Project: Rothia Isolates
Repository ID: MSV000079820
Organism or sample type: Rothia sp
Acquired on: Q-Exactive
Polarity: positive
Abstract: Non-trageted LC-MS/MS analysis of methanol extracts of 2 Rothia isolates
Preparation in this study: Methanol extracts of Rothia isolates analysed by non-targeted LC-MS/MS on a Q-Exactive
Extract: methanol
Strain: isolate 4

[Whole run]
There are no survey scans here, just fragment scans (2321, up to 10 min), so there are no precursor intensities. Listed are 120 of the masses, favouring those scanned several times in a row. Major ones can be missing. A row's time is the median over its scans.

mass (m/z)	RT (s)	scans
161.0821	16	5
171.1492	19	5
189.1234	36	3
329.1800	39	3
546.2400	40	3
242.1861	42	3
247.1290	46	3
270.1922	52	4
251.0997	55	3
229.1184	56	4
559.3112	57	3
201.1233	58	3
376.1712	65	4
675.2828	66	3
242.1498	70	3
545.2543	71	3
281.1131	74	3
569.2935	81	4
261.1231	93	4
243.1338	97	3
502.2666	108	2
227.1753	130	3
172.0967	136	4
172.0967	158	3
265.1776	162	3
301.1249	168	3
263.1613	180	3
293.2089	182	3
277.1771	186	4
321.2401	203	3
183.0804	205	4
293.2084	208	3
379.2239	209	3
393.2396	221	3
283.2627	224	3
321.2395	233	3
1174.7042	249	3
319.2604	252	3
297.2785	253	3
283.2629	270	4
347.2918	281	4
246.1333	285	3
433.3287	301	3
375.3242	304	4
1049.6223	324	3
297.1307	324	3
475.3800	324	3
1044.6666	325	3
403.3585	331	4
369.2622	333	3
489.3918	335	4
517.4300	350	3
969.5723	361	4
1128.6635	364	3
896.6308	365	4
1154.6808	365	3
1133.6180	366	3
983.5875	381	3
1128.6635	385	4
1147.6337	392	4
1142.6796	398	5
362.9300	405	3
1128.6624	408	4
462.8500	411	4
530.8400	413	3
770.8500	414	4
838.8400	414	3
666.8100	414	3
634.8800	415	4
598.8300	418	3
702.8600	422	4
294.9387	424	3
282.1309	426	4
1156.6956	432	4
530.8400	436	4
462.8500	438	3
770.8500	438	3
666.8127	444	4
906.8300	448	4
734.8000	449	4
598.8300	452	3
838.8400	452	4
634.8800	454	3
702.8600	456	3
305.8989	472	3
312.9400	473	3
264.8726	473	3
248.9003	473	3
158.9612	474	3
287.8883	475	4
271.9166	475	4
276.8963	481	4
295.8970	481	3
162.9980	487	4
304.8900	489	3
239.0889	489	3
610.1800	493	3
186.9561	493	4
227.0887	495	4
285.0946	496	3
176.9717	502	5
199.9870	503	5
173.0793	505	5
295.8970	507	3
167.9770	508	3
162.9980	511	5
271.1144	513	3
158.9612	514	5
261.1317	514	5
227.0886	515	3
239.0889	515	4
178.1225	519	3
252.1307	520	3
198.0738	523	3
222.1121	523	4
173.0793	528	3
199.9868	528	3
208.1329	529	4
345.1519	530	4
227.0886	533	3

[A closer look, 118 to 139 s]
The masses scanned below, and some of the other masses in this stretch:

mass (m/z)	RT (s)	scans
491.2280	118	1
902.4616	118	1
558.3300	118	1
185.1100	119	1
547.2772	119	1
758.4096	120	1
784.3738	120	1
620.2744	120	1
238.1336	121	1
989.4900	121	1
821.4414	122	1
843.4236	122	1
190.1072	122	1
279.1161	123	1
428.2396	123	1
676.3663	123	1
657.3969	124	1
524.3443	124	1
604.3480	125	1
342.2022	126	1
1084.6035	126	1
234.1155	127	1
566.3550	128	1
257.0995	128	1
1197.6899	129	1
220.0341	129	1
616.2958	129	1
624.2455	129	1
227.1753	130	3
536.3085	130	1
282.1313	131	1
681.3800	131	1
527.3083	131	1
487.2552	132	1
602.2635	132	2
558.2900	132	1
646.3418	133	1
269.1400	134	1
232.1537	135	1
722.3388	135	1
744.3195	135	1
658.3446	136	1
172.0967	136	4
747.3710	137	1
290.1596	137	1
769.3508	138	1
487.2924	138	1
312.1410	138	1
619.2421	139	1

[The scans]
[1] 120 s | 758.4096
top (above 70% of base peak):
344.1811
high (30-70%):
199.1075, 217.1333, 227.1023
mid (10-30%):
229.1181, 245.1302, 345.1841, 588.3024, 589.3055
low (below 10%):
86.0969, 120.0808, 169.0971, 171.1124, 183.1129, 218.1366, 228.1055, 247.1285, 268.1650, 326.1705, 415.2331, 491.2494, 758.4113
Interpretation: Likely formula C37H55N7O10 ([M+H]+, ion C37H56N7O10+). Class: Carboxylic acids and derivatives.
Assigned peaks:
  758.4113 = C37H56N7O10+ precursor
  588.3024 = C29H42N5O8+
  344.1811 = C15H26N3O6+
  326.1705 = C15H24N3O5+
  268.1650 = C13H22N3O3+
  247.1285 = C10H19N2O5+
  229.1181 = C10H17N2O4+
  227.1023 = C10H15N2O4+
  217.1333 = C13H17N2O+
  199.1075 = C9H15N2O3+
  183.1129 = C9H15N2O2+
  171.1124 = C8H15N2O2+
  120.0808 = C8H10N+
  86.0969 = C5H12N+
Chance of each structure for C37H55N7O10 [M+H]+:
  CC(NC(=O)C(N)C(C)C)C(=O)N1CCCC1C(=O)NC(Cc1ccccc1)C(=O)N1CCCC1C(=O)NC(CCC(=O)O)C(=O)NC(C(=O)O)C(C)C (in silico): 22%
  other: 78%

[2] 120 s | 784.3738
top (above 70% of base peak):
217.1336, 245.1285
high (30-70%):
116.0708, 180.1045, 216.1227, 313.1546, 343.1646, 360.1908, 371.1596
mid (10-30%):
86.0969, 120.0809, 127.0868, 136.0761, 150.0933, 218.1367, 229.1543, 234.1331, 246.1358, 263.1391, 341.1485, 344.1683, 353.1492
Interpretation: Likely formula C39H53N5O12 ([M+H]+, ion C39H54N5O12+).
Assigned peaks:
  371.1596 = C20H23N2O5+
  360.1908 = C19H26N3O4+
  353.1492 = C20H21N2O4+
  343.1646 = C19H23N2O4+
  313.1546 = C18H21N2O3+
  263.1391 = C14H19N2O3+
  246.1358 = C12H16N5O+
  245.1285 = C14H17N2O2+
  234.1331 = C10H20NO5+
  229.1543 = C11H21N2O3+
  217.1336 = C13H17N2O+
  216.1227 = C10H18NO4+
  136.0761 = C8H10NO+
  127.0868 = C6H11N2O+
  120.0809 = C8H10N+
  116.0708 = C5H10NO2+
  86.0969 = C5H12N+
Chance of each structure for C39H53N5O12 [M+H]+:
  CC(C)C(NCC(=O)C(O)C(O)C(O)CO)C(=O)NC(Cc1ccc(O)cc1)C(=O)N1CCCC1C(=O)NC(Cc1ccccc1)C(=O)N1CCCC1C(=O)O (in silico): 12%
  CC(C)C(NC(=O)C(Cc1ccc(O)cc1)NCC(=O)C(O)C(O)C(O)CO)C(=O)N1CCCC1C(=O)NC(Cc1ccccc1)C(=O)N1CCCC1C(=O)O (in silico): 3%
  other: 85%

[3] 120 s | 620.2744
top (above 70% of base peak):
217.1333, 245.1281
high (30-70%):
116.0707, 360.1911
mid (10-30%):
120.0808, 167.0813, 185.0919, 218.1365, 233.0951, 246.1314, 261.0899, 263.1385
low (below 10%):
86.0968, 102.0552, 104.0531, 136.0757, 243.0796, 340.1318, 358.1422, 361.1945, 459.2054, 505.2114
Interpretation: Likely formula C29H41N5O8S ([M+H]+, ion C29H42N5O8S+). Class: Polypeptides.
Assigned peaks:
  263.1385 = C14H19N2O3+
  261.0899 = C10H17N2O4S+
  245.1281 = C14H17N2O2+
  233.0951 = C9H17N2O3S+
  217.1333 = C13H17N2O+
  185.0919 = C8H13N2O3+
  167.0813 = C8H11N2O2+
  120.0808 = C8H10N+
  116.0707 = C5H10NO2+
Chance of each structure for C29H41N5O8S [M+H]+:
  CSCCC(NC(=O)C(N)CCC(=O)O)C(=O)N1CCCC1C(=O)NC(Cc1ccccc1)C(=O)N1CCCC1C(=O)O (in silico): 23%
  other: 77%

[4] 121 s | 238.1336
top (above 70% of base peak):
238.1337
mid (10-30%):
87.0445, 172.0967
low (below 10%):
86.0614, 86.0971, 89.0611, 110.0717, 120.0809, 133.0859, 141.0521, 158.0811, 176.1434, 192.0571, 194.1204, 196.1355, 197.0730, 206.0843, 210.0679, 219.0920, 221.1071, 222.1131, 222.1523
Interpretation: Precursor loses NH3 to 221.1071. By mass alone: 87.0445 C4H7O2+, 86.0971 C5H12N+. No confident formula. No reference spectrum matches.

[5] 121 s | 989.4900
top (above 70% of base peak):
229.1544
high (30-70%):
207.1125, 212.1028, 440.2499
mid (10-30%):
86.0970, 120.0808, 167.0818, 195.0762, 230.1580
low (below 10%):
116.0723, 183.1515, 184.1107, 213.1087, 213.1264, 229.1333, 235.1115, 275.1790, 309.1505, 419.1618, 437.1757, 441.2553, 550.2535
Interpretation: By mass alone: 167.0818 C8H11N2O2+, 120.0808 C8H10N+, 86.0970 C5H12N+. Possible markers: 86.0970 (leucine or isoleucine immonium). No confident formula. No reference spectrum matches.

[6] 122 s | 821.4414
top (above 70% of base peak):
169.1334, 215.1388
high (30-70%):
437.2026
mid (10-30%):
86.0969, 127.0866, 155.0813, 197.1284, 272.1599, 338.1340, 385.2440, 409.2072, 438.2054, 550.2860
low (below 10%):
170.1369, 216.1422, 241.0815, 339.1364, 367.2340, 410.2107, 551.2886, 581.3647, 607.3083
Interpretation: Likely formula C38H60N8O12 ([M+H]+, ion C38H61N8O12+).
Assigned peaks:
  607.3083 = C28H43N6O9+
  338.1340 = C15H20N3O6+
  272.1599 = C12H22N3O4+
  241.0815 = C10H13N2O5+
  215.1388 = C10H19N2O3+
  197.1284 = C10H17N2O2+
  169.1334 = C9H17N2O+
  155.0813 = C7H11N2O2+
  127.0866 = C6H11N2O+
  86.0969 = C5H12N+
Chance of each structure for C38H60N8O12 [M+H]+:
  CC(C)CC(NC(=O)C(NC(=O)C1CCCN1C(=O)C(CCC(=O)O)NC(=O)C1CCC(=O)N1)C(C)C)C(=O)NCC(=O)N1CCCC1C(=O)NC(C(=O)O)C(C)C (in silico): 20%
  other: 80%

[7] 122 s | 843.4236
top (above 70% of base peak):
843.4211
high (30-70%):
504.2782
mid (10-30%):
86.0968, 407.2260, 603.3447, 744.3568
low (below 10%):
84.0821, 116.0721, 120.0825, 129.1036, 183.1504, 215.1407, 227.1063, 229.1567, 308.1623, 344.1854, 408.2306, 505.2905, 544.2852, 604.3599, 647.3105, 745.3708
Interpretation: Comes out with scan 6, and the two masses fit one molecule, C38H60N8O12, as [M+H]+ there and [M+Na]+ here. So this ion is probably C38H60N8NaO12+.
Assigned peaks:
  843.4211 = C38H60N8NaO12+ precursor
  647.3105 = C27H44N8NaO9+
  229.1567 = C14H22NaO+
  227.1063 = C15H15O2+
  215.1407 = C13H20NaO+
  86.0968 = C5H12N+

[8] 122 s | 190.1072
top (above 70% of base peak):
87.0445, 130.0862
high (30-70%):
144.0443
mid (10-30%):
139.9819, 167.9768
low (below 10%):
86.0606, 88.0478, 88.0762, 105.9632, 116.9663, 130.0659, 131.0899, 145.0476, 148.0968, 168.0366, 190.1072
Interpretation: The ion is C8H16NO4+. Class: Carboxylic acids and derivatives.
Assigned peaks:
  190.1072 = C8H16NO4+ precursor
  130.0862 = C6H12NO2+
  88.0762 = C4H10NO+
  87.0445 = C4H7O2+

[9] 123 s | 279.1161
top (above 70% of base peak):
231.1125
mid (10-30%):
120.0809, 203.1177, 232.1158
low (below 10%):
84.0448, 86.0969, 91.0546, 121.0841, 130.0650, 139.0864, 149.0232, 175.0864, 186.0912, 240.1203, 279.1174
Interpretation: Likely formula C14H18N2O2S ([M+H]+, ion C14H19N2O2S+). Class: Carboxylic acids and derivatives.
Assigned peaks:
  279.1174 = C14H19N2O2S+ precursor
  231.1125 = C13H15N2O2+
  203.1177 = C12H15N2O+
  186.0912 = C12H12NO+
  175.0864 = C10H11N2O+
  120.0809 = C8H10N+
  91.0546 = C7H7+
  86.0969 = C5H12N+
Chance of each structure for C14H18N2O2S [M+H]+:
  3-benzyl-6-(2-methylsulfanylethyl)piperazine-2,5-dione, CSCCC1NC(=O)C(Cc2ccccc2)NC1=O (in silico): 21%
  other: 79%

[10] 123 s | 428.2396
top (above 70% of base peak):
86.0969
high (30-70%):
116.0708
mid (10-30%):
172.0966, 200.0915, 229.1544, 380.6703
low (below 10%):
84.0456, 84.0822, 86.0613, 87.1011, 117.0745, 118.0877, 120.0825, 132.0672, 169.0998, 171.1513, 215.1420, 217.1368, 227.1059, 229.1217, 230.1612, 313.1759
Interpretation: Likely formula C20H33N3O7 ([M+H]+, ion C20H34N3O7+). Class: Carboxylic acids and derivatives.
Assigned peaks:
  313.1759 = C15H25N2O5+
  229.1544 = C11H21N2O3+
  227.1059 = C15H15O2+
  200.0915 = C9H14NO4+
  172.0966 = C8H14NO3+
  116.0708 = C5H10NO2+
  86.0969 = C5H12N+
Chance of each structure for C20H33N3O7 [M+H]+:
  CCC(C)C(NC(=O)C(NC(=O)CCC(=O)O)C(C)C)C(=O)N1CCCC1C(=O)O (in silico): 13%
  CC(C)CC(NC(=O)C(NC(=O)CCC(=O)O)C(C)C)C(=O)N1CCCC1C(=O)O (in silico): 10%
  other: 77%

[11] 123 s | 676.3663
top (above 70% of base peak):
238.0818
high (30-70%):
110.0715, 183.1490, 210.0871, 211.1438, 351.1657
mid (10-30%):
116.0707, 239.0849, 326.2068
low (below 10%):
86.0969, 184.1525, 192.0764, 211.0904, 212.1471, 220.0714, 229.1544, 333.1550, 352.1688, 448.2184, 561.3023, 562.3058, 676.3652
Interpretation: Likely formula C32H49N7O9 ([M+H]+, ion C32H50N7O9+). Class: Polypeptides.
Assigned peaks:
  676.3652 = C32H50N7O9+ precursor
  561.3023 = C27H41N6O7+
  448.2184 = C21H30N5O6+
  326.2068 = C16H28N3O4+
  238.0818 = C10H12N3O4+
  220.0714 = C10H10N3O3+
  211.1438 = C11H19N2O2+
  210.0871 = C9H12N3O3+
  183.1490 = C10H19N2O+
  116.0707 = C5H10NO2+
  110.0715 = C5H8N3+
  86.0969 = C5H12N+

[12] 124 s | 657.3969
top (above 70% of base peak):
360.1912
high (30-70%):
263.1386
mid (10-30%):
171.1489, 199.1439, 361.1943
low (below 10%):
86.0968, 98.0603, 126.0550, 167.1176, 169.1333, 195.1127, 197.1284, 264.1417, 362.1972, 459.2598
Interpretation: Likely CC(C)C(N)C(=O)NC(C(=O)NC(C(=O)N1CCCC1C(=O)N1CCCC1C(=O)NC(Cc1ccccc1)C(=O)O)C(C)C)C(C)C or a close isomer (C34H52N6O7, [M+H]+). Class: Polypeptides.
Assigned peaks:
  459.2598 = C24H35N4O5+
  360.1912 = C19H26N3O4+
  263.1386 = C14H19N2O3+
  199.1439 = C10H19N2O2+
  197.1284 = C10H17N2O2+
  195.1127 = C10H15N2O2+
  171.1489 = C9H19N2O+
  169.1333 = C9H17N2O+
  126.0550 = C6H8NO2+

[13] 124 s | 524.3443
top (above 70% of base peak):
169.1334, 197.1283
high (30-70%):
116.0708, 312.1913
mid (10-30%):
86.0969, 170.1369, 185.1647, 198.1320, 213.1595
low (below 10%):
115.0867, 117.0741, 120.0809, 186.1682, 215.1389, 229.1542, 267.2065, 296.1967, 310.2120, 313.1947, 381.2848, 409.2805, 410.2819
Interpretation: Tentatively CC(C)CC(NC(=O)C(N)C(C)C)C(=O)N1CCCC1C(=O)NC(C(=O)N1CCCC1C(=O)O)C(C)C or a related isomer (C26H45N5O6, [M+H]+). Class: Polypeptides.
Assigned peaks:
  409.2805 = C21H37N4O4+
  312.1913 = C15H26N3O4+
  310.2120 = C16H28N3O3+
  215.1389 = C10H19N2O3+
  213.1595 = C11H21N2O2+
  197.1283 = C10H17N2O2+
  185.1647 = C10H21N2O+
  169.1334 = C9H17N2O+
  116.0708 = C5H10NO2+
  86.0969 = C5H12N+

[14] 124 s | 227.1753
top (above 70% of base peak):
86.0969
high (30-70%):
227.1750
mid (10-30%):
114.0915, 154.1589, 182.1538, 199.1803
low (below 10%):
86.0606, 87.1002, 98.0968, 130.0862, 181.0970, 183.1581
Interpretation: Tentatively Cyclo(L-leucyl-leucyl), CC(C)CC1NC(=O)C(CC(C)C)NC1=O or a related isomer (C12H22N2O2, [M+H]+). Class: Carboxylic acids and derivatives.
Assigned peaks:
  227.1750 = C12H23N2O2+ precursor
  199.1803 = C11H23N2O+
  182.1538 = C11H20NO+
  154.1589 = C10H20N+
  114.0915 = C6H12NO+
  86.0969 = C5H12N+

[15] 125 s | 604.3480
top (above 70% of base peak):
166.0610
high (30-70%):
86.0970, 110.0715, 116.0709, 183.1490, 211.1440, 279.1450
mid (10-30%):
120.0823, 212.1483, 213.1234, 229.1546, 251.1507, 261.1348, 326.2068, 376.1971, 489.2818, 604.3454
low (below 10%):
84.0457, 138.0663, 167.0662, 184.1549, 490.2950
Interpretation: Likely formula C29H45N7O7 ([M+H]+, ion C29H46N7O7+). Class: Polypeptides.
Assigned peaks:
  604.3454 = C29H46N7O7+ precursor
  489.2818 = C24H37N6O5+
  376.1971 = C18H26N5O4+
  326.2068 = C16H28N3O4+
  261.1348 = C13H17N4O2+
  251.1507 = C12H19N4O2+
  229.1546 = C11H21N2O3+
  213.1234 = C10H17N2O3+
  211.1440 = C11H19N2O2+
  183.1490 = C10H19N2O+
  166.0610 = C7H8N3O2+
  138.0663 = C6H8N3O+
  116.0709 = C5H10NO2+
  110.0715 = C5H8N3+
  86.0970 = C5H12N+

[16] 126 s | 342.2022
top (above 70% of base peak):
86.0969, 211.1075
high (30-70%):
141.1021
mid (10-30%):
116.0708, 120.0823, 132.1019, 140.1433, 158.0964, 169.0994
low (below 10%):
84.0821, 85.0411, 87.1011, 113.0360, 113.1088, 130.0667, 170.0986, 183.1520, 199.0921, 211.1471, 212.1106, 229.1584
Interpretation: Ion formula probably C16H28N3O5+.
Assigned peaks:
  211.1075 = C10H15N2O3+
  158.0964 = C11H12N+
  141.1021 = C7H13N2O+
  140.1433 = C9H18N+
  132.1019 = C6H14NO2+
  116.0708 = C5H10NO2+
  86.0969 = C5H12N+

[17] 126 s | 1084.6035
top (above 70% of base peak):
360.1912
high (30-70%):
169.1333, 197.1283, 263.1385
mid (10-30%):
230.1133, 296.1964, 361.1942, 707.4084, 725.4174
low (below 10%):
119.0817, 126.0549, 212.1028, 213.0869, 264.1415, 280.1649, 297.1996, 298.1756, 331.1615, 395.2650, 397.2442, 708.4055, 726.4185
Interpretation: Tentatively CC(C)C(NC(=O)C(NC(=O)C1CCCN1C(=O)C(NC(=O)C(CCC(N)=O)NC(=O)C(N)C(C)O)C(C)O)C(C)C)C(=O)NC(C(=O)N1CCCC1C(=O)N1CCCC1C(=O)NC(Cc1ccccc1)C(=O)O)C(C)C or a related isomer (C52H81N11O14, [M+H]+). Class: Carboxylic acids and derivatives.
Assigned peaks:
  360.1912 = C19H26N3O4+
  298.1756 = C14H24N3O4+
  296.1964 = C15H26N3O3+
  280.1649 = C14H22N3O3+
  263.1385 = C14H19N2O3+
  230.1133 = C9H16N3O4+
  213.0869 = C9H13N2O4+
  212.1028 = C9H14N3O3+
  197.1283 = C10H17N2O2+
  169.1333 = C9H17N2O+
  126.0549 = C6H8NO2+
  119.0817 = C4H11N2O2+
Chance of each structure for C52H81N11O14 [M+H]+:
  CC(C)C(NC(=O)C(NC(=O)C1CCCN1C(=O)C(NC(=O)C(CCC(N)=O)NC(=O)C(N)C(C)O)C(C)O)C(C)C)C(=O)NC(C(=O)N1CCCC1C(=O)N1CCCC1C(=O)NC(Cc1ccccc1)C(=O)O)C(C)C: 35%
  other: 65%

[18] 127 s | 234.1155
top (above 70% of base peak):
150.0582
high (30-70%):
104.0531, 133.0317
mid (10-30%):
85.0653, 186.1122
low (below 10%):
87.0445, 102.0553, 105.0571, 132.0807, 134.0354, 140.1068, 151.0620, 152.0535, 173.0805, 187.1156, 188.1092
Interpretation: Likely formula C10H19NO3S ([M+H]+, ion C10H20NO3S+). Class: Carboxylic acids and derivatives.
Assigned peaks:
  186.1122 = C9H16NO3+
  150.0582 = C5H12NO2S+
  140.1068 = C8H14NO+
  133.0317 = C5H9O2S+
  104.0531 = C4H10NS+
  102.0553 = C4H8NO2+
  85.0653 = C5H9O+

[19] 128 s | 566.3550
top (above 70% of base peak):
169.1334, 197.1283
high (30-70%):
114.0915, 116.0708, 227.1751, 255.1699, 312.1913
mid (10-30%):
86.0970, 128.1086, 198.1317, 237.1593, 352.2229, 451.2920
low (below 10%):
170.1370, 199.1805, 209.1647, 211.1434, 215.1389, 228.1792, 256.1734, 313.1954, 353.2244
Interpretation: Likely formula C28H47N5O7 ([M+H]+, ion C28H48N5O7+). Class: Polypeptides.
Assigned peaks:
  451.2920 = C23H39N4O5+
  352.2229 = C18H30N3O4+
  312.1913 = C15H26N3O4+
  255.1699 = C13H23N2O3+
  237.1593 = C13H21N2O2+
  227.1751 = C12H23N2O2+
  215.1389 = C10H19N2O3+
  211.1434 = C11H19N2O2+
  209.1647 = C12H21N2O+
  199.1805 = C11H23N2O+
  197.1283 = C10H17N2O2+
  169.1334 = C9H17N2O+
  116.0708 = C5H10NO2+
  114.0915 = C6H12NO+
  86.0970 = C5H12N+

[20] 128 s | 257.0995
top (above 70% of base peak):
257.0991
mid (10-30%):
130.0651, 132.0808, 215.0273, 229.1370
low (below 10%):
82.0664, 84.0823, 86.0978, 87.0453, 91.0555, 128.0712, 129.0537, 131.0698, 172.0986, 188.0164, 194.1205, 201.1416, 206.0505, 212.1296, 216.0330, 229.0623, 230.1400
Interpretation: By mass alone: 132.0808 C9H10N+, 130.0651 C9H8N+. Possible markers: 130.0651 (indole methylene). No confident formula. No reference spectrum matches.

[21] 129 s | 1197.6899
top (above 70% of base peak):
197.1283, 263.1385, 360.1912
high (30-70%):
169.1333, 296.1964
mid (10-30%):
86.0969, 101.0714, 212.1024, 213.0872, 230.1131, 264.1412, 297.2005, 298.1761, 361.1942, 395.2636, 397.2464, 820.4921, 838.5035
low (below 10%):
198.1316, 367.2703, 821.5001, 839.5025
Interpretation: By mass alone: 169.1333 C9H17N2O+, 101.0714 C4H9N2O+, 86.0969 C5H12N+. Possible markers: 86.0969 (leucine or isoleucine immonium). No confident formula. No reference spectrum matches.

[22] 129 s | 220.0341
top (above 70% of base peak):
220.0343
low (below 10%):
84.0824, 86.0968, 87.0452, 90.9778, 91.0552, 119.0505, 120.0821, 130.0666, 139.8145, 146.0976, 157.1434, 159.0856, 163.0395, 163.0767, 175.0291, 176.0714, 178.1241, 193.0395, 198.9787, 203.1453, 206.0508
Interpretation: No confident formula. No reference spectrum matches.

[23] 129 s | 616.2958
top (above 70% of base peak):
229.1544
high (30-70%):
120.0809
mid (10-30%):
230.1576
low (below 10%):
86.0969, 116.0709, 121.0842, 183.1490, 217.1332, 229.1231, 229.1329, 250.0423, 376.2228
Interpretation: Likely formula C30H41N5O9 ([M+H]+, ion C30H42N5O9+).
Assigned peaks:
  376.2228 = C20H30N3O4+
  229.1544 = C11H21N2O3+
  229.1329 = C14H17N2O+
  120.0809 = C8H10N+
  116.0709 = C5H10NO2+
  86.0969 = C5H12N+
Chance of each structure for C30H41N5O9 [M+H]+:
  CCC(C)C(NC(=O)C1CCCN1C(=O)C(Cc1ccccc1)NC(=O)C(CCC(=O)O)NC(=O)C1CCC(=O)N1)C(=O)O (in silico): 7%
  CC(C)CC(NC(=O)C1CCCN1C(=O)C(Cc1ccccc1)NC(=O)C(CCC(=O)O)NC(=O)C1CCC(=O)N1)C(=O)O (in silico): 4%
  other: 89%

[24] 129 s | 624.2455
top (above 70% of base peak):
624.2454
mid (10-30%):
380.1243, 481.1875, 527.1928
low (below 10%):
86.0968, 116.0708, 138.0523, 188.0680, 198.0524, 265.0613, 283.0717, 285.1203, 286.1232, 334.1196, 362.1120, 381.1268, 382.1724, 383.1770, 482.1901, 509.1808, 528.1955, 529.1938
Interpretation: Likely formula C29H39N5O7S ([M+Na]+, ion C29H39N5NaO7S+).
Assigned peaks:
  624.2454 = C29H39N5NaO7S+ precursor
  527.1928 = C24H32N4NaO6S+
  481.1875 = C23H30N4NaO4S+
  198.0524 = C10H9NNaO2+
  188.0680 = C9H11NNaO2+
  138.0523 = C5H9NNaO2+
  116.0708 = C5H10NO2+
  86.0968 = C5H12N+
Chance of each structure for C29H39N5O7S [M+Na]+:
  CSCCC(NC(=O)C1CCC(=O)N1)C(=O)N1CCCC1C(=O)NC(Cc1ccccc1)C(=O)N1CCCC1C(=O)O (in silico): 15%
  other: 85%

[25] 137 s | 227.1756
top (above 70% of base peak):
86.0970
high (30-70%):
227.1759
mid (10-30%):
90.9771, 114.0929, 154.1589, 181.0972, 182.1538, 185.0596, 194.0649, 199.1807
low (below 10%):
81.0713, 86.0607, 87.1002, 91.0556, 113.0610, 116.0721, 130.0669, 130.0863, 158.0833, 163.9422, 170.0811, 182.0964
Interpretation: The ion is C12H23N2O2+. Class: Carboxylic acids and derivatives.
Assigned peaks:
  227.1759 = C12H23N2O2+ precursor
  199.1807 = C11H23N2O+
  182.1538 = C11H20NO+
  154.1589 = C10H20N+
  130.0863 = C6H12NO2+
  86.0970 = C5H12N+
  86.0607 = C4H8NO+
Chance of each structure:
  Leucylleucine, CC(C)CC(N)C(=O)NC(CC(C)C)C(=O)O as [M+H-H2O]+: 26%
  Cyclo-(Leu-Ile), CCC(C)C1N=C(O)C(CC(C)C)N=C1O as [M+H]+: 7%
  Cyclo(L-leucyl-leucyl), CC(C)CC1NC(=O)C(CC(C)C)NC1=O as [M+H]+: 5%
  other: 62%

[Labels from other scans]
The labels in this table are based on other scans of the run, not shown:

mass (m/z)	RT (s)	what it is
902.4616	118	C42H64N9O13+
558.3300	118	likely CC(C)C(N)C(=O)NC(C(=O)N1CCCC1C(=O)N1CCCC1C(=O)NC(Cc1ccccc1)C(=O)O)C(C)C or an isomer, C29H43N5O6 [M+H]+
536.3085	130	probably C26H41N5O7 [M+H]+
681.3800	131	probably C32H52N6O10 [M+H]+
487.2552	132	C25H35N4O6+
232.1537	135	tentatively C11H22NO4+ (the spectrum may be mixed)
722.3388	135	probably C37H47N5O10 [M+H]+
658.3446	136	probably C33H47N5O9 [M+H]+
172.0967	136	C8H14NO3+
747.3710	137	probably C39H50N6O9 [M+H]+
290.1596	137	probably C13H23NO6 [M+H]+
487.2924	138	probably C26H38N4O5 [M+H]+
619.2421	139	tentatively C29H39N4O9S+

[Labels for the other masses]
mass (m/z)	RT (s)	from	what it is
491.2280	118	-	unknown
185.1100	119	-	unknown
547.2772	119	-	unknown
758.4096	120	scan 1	probably C37H55N7O10 [M+H]+
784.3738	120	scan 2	probably C39H53N5O12 [M+H]+
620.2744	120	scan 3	probably C29H41N5O8S [M+H]+
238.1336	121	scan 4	unknown
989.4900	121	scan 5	unknown
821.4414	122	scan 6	probably C38H60N8O12 [M+H]+
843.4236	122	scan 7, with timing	probably [M+Na]+ of the molecule that gives 821.4414 (C38H60N8O12)
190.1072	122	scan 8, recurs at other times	C8H16NO4+ (perhaps background, or a peak's tail)
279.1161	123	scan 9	probably C14H18N2O2S [M+H]+
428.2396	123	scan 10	probably C20H33N3O7 [M+H]+
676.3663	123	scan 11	probably C32H49N7O9 [M+H]+
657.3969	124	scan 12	likely CC(C)C(N)C(=O)NC(C(=O)NC(C(=O)N1CCCC1C(=O)N1CCCC1C(=O)NC(Cc1ccccc1)C(=O)O)C(C)C)C(C)C or an isomer, C34H52N6O7 [M+H]+
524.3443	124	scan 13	tentatively CC(C)CC(NC(=O)C(N)C(C)C)C(=O)N1CCCC1C(=O)NC(C(=O)N1CCCC1C(=O)O)C(C)C or an isomer, C26H45N5O6 [M+H]+
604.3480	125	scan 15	probably C29H45N7O7 [M+H]+
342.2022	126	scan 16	tentatively C16H28N3O5+
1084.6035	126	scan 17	tentatively CC(C)C(NC(=O)C(NC(=O)C1CCCN1C(=O)C(NC(=O)C(CCC(N)=O)NC(=O)C(N)C(C)O)C(C)O)C(C)C)C(=O)NC(C(=O)N1CCCC1C(=O)N1CCCC1C(=O)NC(Cc1ccccc1)C(=O)O)C(C)C or an isomer, C52H81N11O14 [M+H]+
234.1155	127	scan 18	probably C10H19NO3S [M+H]+
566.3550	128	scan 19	probably C28H47N5O7 [M+H]+
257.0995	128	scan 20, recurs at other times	unknown (perhaps background, or a peak's tail)
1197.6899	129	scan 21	unknown
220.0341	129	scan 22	unknown
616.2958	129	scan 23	probably C30H41N5O9 [M+H]+
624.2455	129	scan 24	probably C29H39N5O7S [M+Na]+
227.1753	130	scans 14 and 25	tentatively Cyclo(L-leucyl-leucyl) or an isomer, C12H22N2O2 [M+H]+
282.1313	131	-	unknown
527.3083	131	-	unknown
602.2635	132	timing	probably [M+H]+ of the molecule that gives 624.2455 (C29H39N5O7S)
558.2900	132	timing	probably [M+Na]+ of the molecule that gives 536.3085 (C26H41N5O7)
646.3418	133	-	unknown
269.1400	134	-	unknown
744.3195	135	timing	probably [M+Na]+ of the molecule that gives 722.3388 (C37H47N5O10)
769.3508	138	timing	probably [M+Na]+ of the molecule that gives 747.3710 (C39H50N6O9)
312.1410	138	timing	probably [M+Na]+ of the molecule that gives 290.1596 (C13H23NO6)

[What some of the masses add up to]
- At 122 s, 2 masses probably come from one molecule, C38H60N8O12: 821.4414 [M+H]+ and 843.4236 [M+Na]+.
- At 129 s, 2 masses probably come from one molecule, C29H39N5O7S: 624.2455 [M+Na]+ and 602.2635 [M+H]+.
- At 130 s, 2 masses probably come from one molecule, C26H41N5O7: 536.3085 [M+H]+ and 558.2900 [M+Na]+.
- At 135 s, 2 masses probably come from one molecule, C37H47N5O10: 722.3388 [M+H]+ and 744.3195 [M+Na]+.
- At 137 s, 2 masses probably come from one molecule, C39H50N6O9: 747.3710 [M+H]+ and 769.3508 [M+Na]+.
- At 137 s, 2 masses probably come from one molecule, C13H23NO6: 290.1596 [M+H]+ and 312.1410 [M+Na]+.